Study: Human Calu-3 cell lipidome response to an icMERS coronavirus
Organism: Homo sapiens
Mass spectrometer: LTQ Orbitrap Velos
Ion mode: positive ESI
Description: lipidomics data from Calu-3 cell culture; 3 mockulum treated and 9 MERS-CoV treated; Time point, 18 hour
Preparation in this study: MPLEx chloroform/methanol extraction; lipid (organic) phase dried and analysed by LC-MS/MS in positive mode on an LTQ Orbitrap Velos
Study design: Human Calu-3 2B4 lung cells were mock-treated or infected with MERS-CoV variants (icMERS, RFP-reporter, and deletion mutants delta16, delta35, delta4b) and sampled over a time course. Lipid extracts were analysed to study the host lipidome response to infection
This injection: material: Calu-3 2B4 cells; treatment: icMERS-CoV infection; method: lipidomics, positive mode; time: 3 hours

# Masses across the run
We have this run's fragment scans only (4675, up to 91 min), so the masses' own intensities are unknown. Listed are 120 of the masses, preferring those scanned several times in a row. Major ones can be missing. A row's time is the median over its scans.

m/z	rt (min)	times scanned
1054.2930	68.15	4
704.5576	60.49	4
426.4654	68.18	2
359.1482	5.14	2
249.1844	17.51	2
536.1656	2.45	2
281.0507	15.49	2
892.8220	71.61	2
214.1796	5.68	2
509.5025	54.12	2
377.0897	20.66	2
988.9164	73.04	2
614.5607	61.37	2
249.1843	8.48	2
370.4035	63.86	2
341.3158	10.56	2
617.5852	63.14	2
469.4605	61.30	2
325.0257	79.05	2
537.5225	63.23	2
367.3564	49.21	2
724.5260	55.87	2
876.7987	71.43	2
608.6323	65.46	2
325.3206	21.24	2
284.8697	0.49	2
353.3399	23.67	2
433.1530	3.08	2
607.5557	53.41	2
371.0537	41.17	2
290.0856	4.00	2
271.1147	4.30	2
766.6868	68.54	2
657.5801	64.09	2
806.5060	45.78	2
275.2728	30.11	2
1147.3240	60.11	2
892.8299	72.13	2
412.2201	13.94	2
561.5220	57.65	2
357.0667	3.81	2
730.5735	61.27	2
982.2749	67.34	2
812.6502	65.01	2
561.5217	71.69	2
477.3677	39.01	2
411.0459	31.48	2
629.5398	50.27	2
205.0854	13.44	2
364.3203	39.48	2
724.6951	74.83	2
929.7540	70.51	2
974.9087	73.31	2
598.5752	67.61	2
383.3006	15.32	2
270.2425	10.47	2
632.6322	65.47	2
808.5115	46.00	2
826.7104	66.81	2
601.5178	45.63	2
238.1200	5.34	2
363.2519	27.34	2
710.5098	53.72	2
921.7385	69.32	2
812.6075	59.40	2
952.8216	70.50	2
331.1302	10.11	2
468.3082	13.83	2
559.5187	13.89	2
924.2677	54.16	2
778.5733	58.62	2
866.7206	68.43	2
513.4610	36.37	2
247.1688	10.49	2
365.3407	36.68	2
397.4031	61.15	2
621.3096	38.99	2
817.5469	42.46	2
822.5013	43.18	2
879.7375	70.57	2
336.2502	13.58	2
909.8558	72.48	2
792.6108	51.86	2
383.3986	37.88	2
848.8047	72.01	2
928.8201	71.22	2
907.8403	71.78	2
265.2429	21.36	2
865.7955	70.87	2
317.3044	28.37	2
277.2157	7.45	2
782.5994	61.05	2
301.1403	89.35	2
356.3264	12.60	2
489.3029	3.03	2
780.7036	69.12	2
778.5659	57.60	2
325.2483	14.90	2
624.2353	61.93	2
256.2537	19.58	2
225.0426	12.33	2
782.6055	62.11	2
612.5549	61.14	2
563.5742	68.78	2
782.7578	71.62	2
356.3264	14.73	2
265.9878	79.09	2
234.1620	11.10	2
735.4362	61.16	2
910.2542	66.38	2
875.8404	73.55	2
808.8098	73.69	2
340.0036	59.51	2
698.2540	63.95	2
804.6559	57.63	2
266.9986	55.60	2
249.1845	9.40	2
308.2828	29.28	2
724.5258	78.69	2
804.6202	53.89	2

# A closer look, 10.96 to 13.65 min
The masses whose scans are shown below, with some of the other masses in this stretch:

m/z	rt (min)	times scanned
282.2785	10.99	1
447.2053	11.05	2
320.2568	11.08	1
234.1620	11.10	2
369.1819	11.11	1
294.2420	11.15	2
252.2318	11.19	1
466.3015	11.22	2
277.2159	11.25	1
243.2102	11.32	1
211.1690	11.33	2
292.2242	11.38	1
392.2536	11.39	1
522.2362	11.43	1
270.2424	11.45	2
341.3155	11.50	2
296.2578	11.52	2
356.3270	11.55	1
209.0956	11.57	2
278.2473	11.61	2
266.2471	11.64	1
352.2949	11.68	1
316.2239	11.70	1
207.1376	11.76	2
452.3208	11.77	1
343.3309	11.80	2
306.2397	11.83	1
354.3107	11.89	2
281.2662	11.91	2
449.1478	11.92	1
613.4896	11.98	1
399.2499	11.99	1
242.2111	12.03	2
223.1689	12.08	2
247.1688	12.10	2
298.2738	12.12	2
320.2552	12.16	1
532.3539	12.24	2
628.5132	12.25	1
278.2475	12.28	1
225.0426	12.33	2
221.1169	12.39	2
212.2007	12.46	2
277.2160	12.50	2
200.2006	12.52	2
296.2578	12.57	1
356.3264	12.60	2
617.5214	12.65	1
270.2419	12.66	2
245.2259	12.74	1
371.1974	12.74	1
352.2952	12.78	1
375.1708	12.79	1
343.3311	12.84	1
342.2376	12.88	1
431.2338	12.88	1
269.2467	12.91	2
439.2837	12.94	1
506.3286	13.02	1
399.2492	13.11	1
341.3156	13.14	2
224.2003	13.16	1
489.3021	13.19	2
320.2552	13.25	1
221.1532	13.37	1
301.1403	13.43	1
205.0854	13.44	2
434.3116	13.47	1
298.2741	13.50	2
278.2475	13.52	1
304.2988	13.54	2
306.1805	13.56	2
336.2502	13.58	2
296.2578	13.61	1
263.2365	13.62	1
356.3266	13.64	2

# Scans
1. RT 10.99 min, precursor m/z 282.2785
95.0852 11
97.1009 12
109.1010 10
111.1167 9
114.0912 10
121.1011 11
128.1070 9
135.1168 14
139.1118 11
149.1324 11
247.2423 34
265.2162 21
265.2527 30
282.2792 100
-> A weak lead: FA 18:1 amide, C18H35NO, [M+H]+.
Peaks: 282.2792: precursor; 265.2527: C18H33O+ loss of NH3; 247.2423: C18H31+ loss of H2O + NH3; 149.1324: C11H17+; 139.1118: C9H15O+; 135.1168: C10H15+; 128.1070: C7H14NO+; 121.1011: C9H13+; 114.0912: C6H12NO+; 111.1167: C8H15+; 109.1010: C8H13+; 97.1009: C7H13+; 95.0852: C7H11+

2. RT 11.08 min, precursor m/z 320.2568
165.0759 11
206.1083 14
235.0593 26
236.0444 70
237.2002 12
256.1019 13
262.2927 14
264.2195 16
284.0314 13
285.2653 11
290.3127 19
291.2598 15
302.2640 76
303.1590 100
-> Best ion formula, uncertain: C20H34NO2+. This scan alone may not settle the call. Much of the strong signal is not assigned to this ion.

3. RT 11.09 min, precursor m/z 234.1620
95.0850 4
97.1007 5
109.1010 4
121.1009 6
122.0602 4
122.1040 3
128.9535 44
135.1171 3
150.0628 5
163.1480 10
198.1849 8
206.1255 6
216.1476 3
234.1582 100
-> Precursor loses HCl to 198.1849. Small ions: 163.1480 C12H19+, 135.1171 C10H15+, 122.0602 C7H8NO+, 97.1007 C7H13+.

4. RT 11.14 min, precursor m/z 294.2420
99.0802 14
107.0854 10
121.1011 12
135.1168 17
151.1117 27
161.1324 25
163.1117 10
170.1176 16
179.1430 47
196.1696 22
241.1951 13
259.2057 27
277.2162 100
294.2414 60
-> The ion is C18H32NO2+.
Peaks: 294.2414: precursor; 277.2162: C18H29O2+ loss of NH3; 259.2057: C18H27O+ loss of H2O + NH3; 241.1951: C18H25+ loss of 2 H2O + NH3; 196.1696: C12H22NO+ loss of C6H10O; 179.1430: C12H19O+; 170.1176: C9H16NO2+; 163.1117: C11H15O+; 161.1324: C12H17+; 151.1117: C10H15O+; 135.1168: C10H15+; 121.1011: C9H13+; 107.0854: C8H11+; 99.0802: C6H11O+

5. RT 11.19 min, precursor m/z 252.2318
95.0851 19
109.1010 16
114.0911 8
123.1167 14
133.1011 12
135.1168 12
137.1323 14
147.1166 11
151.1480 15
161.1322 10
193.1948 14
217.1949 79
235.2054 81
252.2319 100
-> Likely formula C16H29NO ([M+H]+, ion C16H30NO+).
Peaks: 252.2319: precursor; 235.2054: C16H27O+ loss of NH3; 217.1949: C16H25+ loss of H2O + NH3; 193.1948: C14H25+ loss of C2H5NO; 151.1480: C11H19+; 137.1323: C10H17+; 135.1168: C10H15+; 133.1011: C10H13+; 123.1167: C9H15+; 114.0911: C6H12NO+; 109.1010: C8H13+; 95.0851: C7H11+

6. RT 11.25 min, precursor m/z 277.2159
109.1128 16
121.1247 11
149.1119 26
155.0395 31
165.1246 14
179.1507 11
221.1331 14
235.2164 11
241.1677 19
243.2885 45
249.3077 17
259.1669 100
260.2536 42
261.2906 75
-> The ion is C18H29O2+. This scan alone may not settle the call. Much of the strong signal is not assigned to this ion.

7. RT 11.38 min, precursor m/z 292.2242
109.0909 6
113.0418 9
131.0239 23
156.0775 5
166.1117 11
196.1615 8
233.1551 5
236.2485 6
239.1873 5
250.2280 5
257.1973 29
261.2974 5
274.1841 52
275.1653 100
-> The ion is C16H31NNaO2+. Another ion of the same compound would help confirm this. Much of the strong signal is not assigned to this ion.

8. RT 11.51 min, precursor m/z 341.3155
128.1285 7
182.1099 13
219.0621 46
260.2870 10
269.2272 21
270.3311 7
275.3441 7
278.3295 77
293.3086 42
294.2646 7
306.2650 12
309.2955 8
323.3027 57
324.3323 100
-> Best ion formula, uncertain: C20H41N2O2+. Much of the strong signal is not assigned to this ion.

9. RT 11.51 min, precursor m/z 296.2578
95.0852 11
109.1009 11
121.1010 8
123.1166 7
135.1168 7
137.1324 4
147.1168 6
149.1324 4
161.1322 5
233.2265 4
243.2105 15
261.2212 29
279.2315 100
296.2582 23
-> The ion is C18H34NO2+.
Peaks: 296.2582: precursor; 279.2315: C18H31O2+ loss of NH3; 261.2212: C18H29O+ loss of H2O + NH3; 243.2105: C18H27+ loss of 2 H2O + NH3; 233.2265: C17H29+ loss of CH5NO2; 161.1322: C12H17+; 149.1324: C11H17+; 147.1168: C11H15+; 135.1168: C10H15+; 123.1166: C9H15+; 121.1010: C9H13+; 109.1009: C8H13+; 95.0852: C7H11+

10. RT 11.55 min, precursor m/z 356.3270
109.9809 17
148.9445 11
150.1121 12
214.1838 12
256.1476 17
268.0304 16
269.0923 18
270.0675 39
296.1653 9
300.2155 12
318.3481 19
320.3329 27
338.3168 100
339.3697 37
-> Precursor loses H2O to 338.3168. Small ions: 150.1121 C6H16NO3+.

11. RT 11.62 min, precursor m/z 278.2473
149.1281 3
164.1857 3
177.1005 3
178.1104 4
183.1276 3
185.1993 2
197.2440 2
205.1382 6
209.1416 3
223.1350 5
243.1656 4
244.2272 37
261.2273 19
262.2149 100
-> Best ion formula, uncertain: C18H32NO+.

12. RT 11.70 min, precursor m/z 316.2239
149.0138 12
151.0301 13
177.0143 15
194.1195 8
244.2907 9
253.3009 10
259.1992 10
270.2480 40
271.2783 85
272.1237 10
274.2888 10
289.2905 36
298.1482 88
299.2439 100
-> The ion is C18H31NNaO2+. Another ion of the same compound would help confirm this. Much of the strong signal is not assigned to this ion.

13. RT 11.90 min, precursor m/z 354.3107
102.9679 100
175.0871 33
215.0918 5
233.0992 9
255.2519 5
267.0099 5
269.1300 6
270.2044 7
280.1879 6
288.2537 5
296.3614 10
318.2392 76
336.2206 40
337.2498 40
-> Reads as siloxane background ion. This scan alone may not settle the call.

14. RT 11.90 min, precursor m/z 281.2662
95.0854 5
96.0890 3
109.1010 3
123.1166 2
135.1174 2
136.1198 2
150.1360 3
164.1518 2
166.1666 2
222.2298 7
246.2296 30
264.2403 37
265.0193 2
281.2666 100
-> The ion is C18H34NO+. What was isolated is the M+1 isotope of that ion.

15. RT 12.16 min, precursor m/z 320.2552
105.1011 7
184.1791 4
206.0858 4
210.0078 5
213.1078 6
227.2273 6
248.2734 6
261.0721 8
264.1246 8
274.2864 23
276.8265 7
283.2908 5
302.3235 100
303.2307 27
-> Best ion formula, uncertain: C18H35NNaO2+. Another ion of the same compound would help confirm this. Much of the strong signal is not assigned to this ion.

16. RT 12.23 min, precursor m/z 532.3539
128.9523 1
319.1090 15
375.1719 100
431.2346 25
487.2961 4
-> C31H51NO4P+ fits the precursor's mass; [M+H]+ of C31H50NO4P. Structure not assigned.
Peaks: 487.2961: C29H44O4P+ loss of C2H7N; 431.2346: C25H36O4P+; 375.1719: C21H28O4P+; 319.1090: C17H20O4P+

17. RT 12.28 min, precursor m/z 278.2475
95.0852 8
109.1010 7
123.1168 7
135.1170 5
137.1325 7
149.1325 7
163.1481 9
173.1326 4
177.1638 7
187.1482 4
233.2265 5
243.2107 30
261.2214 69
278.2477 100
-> The ion is C18H32NO+.
Peaks: 278.2477: precursor; 261.2214: C18H29O+ loss of NH3; 243.2107: C18H27+ loss of H2O + NH3; 233.2265: C17H29+ loss of CH3NO; 177.1638: C13H21+; 163.1481: C12H19+; 149.1325: C11H17+; 137.1325: C10H17+; 135.1170: C10H15+; 123.1168: C9H15+; 109.1010: C8H13+; 95.0852: C7H11+

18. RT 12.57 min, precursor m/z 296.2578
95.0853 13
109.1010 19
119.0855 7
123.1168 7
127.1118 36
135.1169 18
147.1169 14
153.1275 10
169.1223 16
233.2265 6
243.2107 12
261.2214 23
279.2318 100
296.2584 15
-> The ion is C18H34NO2+.
Peaks: 296.2584: precursor; 279.2318: C18H31O2+ loss of NH3; 261.2214: C18H29O+ loss of H2O + NH3; 243.2107: C18H27+ loss of 2 H2O + NH3; 233.2265: C17H29+ loss of CH5NO2; 169.1223: C10H17O2+; 153.1275: C10H17O+; 147.1169: C11H15+; 135.1169: C10H15+; 127.1118: C8H15O+; 123.1168: C9H15+; 119.0855: C9H11+; 109.1010: C8H13+; 95.0853: C7H11+

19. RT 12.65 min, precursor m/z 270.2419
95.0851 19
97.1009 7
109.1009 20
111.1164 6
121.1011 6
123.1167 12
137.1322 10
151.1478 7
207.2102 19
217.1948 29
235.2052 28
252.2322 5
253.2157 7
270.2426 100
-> The ion is C16H32NO2+.
Peaks: 270.2426: precursor; 253.2157: C16H29O2+ loss of NH3; 252.2322: C16H30NO+ loss of H2O; 235.2052: C16H27O+ loss of H2O + NH3; 217.1948: C16H25+ loss of 2 H2O + NH3; 207.2102: C15H27+ loss of CH5NO2; 151.1478: C11H19+; 137.1322: C10H17+; 123.1167: C9H15+; 121.1011: C9H13+; 111.1164: C8H15+; 109.1009: C8H13+; 97.1009: C7H13+; 95.0851: C7H11+

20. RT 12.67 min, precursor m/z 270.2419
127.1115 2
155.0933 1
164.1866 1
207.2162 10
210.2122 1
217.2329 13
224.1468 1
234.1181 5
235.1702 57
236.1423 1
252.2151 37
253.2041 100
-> The ion is C16H32NO2+. This scan alone may not settle the call. Much of the strong signal is not assigned to this ion.

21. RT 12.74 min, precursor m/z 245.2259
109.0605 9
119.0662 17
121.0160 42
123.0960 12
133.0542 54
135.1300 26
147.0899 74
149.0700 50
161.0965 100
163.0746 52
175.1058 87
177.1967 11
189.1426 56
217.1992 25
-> The ion is C18H29+. This scan alone may not settle the call. Much of the strong signal is not assigned to this ion.

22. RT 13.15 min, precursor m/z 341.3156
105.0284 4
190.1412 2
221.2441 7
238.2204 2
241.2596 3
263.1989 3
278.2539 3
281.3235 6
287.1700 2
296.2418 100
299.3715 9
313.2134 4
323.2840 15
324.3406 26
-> Best ion formula, uncertain: C20H41N2O2+. Much of the strong signal is not assigned to this ion.

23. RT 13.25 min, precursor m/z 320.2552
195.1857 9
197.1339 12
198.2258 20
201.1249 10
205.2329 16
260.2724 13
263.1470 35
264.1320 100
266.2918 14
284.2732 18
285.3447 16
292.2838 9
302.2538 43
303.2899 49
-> The ion is C18H35NNaO2+. Another ion of the same compound would help confirm this. Much of the strong signal is not assigned to this ion.

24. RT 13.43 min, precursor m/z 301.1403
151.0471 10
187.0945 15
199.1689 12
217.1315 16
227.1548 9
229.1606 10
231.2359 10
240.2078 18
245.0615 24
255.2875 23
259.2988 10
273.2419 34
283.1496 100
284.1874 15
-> Best ion formula, uncertain: C16H22NaO4+. This scan alone may not settle the call. Much of the strong signal is not assigned to this ion.

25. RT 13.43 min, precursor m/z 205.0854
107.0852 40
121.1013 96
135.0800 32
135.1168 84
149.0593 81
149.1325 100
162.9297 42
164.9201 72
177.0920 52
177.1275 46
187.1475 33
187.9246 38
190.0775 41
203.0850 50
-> The ion is C12H13O3+. This scan alone may not settle the call.

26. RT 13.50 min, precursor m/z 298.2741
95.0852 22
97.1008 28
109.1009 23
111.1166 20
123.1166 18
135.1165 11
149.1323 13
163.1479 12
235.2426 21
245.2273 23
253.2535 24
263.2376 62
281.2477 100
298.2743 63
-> The ion is C18H36NO2+.
Peaks: 298.2743: precursor; 281.2477: C18H33O2+ loss of NH3; 263.2376: C18H31O+ loss of H2O + NH3; 235.2426: C17H31+ loss of CH5NO2; 163.1479: C12H19+; 149.1323: C11H17+; 135.1165: C10H15+; 123.1166: C9H15+; 111.1166: C8H15+; 109.1009: C8H13+; 97.1008: C7H13+; 95.0852: C7H11+

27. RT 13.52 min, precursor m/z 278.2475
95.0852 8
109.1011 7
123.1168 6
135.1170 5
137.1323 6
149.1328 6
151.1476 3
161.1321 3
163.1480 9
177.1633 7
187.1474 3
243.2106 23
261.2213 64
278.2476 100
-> The ion is C18H32NO+.
Peaks: 278.2476: precursor; 261.2213: C18H29O+ loss of NH3; 243.2106: C18H27+ loss of H2O + NH3; 177.1633: C13H21+; 163.1480: C12H19+; 161.1321: C12H17+; 151.1476: C11H19+; 149.1328: C11H17+; 137.1323: C10H17+; 135.1170: C10H15+; 123.1168: C9H15+; 109.1011: C8H13+; 95.0852: C7H11+

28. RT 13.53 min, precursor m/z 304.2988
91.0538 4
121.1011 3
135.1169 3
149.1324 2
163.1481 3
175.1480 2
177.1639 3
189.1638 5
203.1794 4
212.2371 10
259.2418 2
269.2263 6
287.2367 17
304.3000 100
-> The ion is C21H38N+.
Peaks: 304.3000: precursor; 259.2418: C19H31+ loss of C2H7N; 212.2371: C14H30N+ loss of C7H8; 203.1794: C15H23+; 189.1638: C14H21+; 177.1639: C13H21+; 175.1480: C13H19+; 163.1481: C12H19+; 149.1324: C11H17+; 135.1169: C10H15+; 121.1011: C9H13+; 91.0538: C7H7+

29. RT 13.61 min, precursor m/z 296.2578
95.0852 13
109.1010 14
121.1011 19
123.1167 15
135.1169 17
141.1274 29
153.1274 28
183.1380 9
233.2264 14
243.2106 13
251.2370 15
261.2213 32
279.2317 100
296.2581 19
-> The ion is C18H34NO2+.
Peaks: 296.2581: precursor; 279.2317: C18H31O2+ loss of NH3; 261.2213: C18H29O+ loss of H2O + NH3; 251.2370: C17H31O+ loss of CH3NO; 243.2106: C18H27+ loss of 2 H2O + NH3; 233.2264: C17H29+ loss of CH5NO2; 183.1380: C11H19O2+; 153.1274: C10H17O+; 141.1274: C9H17O+; 135.1169: C10H15+; 123.1167: C9H15+; 121.1011: C9H13+; 109.1010: C8H13+; 95.0852: C7H11+

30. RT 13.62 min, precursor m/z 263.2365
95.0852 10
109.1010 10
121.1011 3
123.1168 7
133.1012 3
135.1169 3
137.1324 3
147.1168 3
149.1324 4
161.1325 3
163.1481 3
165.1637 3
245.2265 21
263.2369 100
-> The ion is C18H31O+. Likely class: Fatty Acyls.
Peaks: 263.2369: precursor; 245.2265: C18H29+ loss of H2O; 165.1637: C12H21+ loss of C6H10O; 163.1481: C12H19+; 161.1325: C12H17+; 149.1324: C11H17+; 147.1168: C11H15+; 137.1324: C10H17+; 135.1169: C10H15+; 133.1012: C10H13+; 123.1168: C9H15+; 121.1011: C9H13+; 109.1010: C8H13+; 95.0852: C7H11+

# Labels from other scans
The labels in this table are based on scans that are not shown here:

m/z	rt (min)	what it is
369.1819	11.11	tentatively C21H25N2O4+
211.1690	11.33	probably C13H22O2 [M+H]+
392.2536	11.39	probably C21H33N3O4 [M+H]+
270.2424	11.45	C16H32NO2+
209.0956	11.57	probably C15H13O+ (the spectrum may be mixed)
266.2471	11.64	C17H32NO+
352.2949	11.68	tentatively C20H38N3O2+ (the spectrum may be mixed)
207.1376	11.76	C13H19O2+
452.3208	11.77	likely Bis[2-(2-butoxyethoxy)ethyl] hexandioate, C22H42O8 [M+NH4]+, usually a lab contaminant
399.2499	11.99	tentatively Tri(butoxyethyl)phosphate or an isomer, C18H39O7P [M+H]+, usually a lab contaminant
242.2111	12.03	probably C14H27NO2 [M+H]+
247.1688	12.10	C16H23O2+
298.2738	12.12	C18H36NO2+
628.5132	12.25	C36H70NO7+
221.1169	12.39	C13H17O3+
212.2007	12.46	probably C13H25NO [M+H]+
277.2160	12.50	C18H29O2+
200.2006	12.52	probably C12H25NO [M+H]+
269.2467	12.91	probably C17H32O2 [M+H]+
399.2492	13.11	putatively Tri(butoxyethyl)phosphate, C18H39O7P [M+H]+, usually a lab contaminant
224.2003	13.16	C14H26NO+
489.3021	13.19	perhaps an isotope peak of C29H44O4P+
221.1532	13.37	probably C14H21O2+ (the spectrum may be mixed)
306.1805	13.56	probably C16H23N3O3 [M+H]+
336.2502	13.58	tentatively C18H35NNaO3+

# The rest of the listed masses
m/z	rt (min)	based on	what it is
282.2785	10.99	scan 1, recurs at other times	tentatively FA 18:1 amide, C18H35NO [M+H]+, usually a lab contaminant (perhaps background, or a peak's tail)
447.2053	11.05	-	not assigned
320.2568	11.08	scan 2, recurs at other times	tentatively C20H34NO2+ (the spectrum may be mixed) (perhaps background, or a peak's tail)
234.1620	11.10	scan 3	not assigned
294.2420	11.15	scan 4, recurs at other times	C18H32NO2+ (perhaps background, or a peak's tail)
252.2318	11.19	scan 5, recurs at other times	probably C16H29NO [M+H]+ (perhaps background, or a peak's tail)
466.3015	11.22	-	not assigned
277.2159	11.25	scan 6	probably C18H29O2+ (the spectrum may be mixed)
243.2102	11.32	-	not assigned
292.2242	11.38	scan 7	probably C16H31NNaO2+ (the spectrum may be mixed)
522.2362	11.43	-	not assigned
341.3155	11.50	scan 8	tentatively C20H41N2O2+ (the spectrum may be mixed)
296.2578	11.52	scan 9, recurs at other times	C18H34NO2+ (perhaps background, or a peak's tail)
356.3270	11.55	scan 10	not assigned
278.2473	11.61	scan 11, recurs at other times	tentatively C18H32NO+ (perhaps background, or a peak's tail)
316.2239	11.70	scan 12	probably C18H31NNaO2+ (the spectrum may be mixed)
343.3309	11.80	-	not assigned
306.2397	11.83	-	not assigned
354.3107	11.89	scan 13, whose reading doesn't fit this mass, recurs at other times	not assigned (perhaps background, or a peak's tail)
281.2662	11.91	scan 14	perhaps an isotope peak of C18H34NO+
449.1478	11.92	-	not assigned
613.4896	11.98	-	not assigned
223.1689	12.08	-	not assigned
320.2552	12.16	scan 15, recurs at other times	tentatively C18H35NNaO2+ (the spectrum may be mixed) (perhaps background, or a peak's tail)
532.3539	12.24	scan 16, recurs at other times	probably C31H50NO4P [M+H]+ (perhaps background, or a peak's tail)
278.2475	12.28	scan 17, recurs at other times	C18H32NO+ (perhaps background, or a peak's tail)
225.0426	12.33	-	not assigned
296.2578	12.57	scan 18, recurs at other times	C18H34NO2+ (perhaps background, or a peak's tail)
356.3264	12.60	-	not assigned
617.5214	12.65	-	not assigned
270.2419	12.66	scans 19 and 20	C16H32NO2+
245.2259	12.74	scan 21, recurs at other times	probably C18H29+ (the spectrum may be mixed) (perhaps background, or a peak's tail)
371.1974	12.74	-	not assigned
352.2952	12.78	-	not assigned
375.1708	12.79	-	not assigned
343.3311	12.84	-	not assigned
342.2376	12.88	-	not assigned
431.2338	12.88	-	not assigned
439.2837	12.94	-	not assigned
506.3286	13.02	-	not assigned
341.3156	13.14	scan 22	tentatively C20H41N2O2+ (the spectrum may be mixed)
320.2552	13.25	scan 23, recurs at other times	probably C18H35NNaO2+ (the spectrum may be mixed) (perhaps background, or a peak's tail)
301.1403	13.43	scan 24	tentatively C16H22NaO4+ (the spectrum may be mixed)
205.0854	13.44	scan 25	probably C12H13O3+
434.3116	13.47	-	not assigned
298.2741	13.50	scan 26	C18H36NO2+
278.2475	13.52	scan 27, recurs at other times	C18H32NO+ (perhaps background, or a peak's tail)
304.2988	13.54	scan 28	C21H38N+
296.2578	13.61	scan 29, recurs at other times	C18H34NO2+ (perhaps background, or a peak's tail)
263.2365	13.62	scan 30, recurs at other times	C18H31O+ (perhaps background, or a peak's tail)
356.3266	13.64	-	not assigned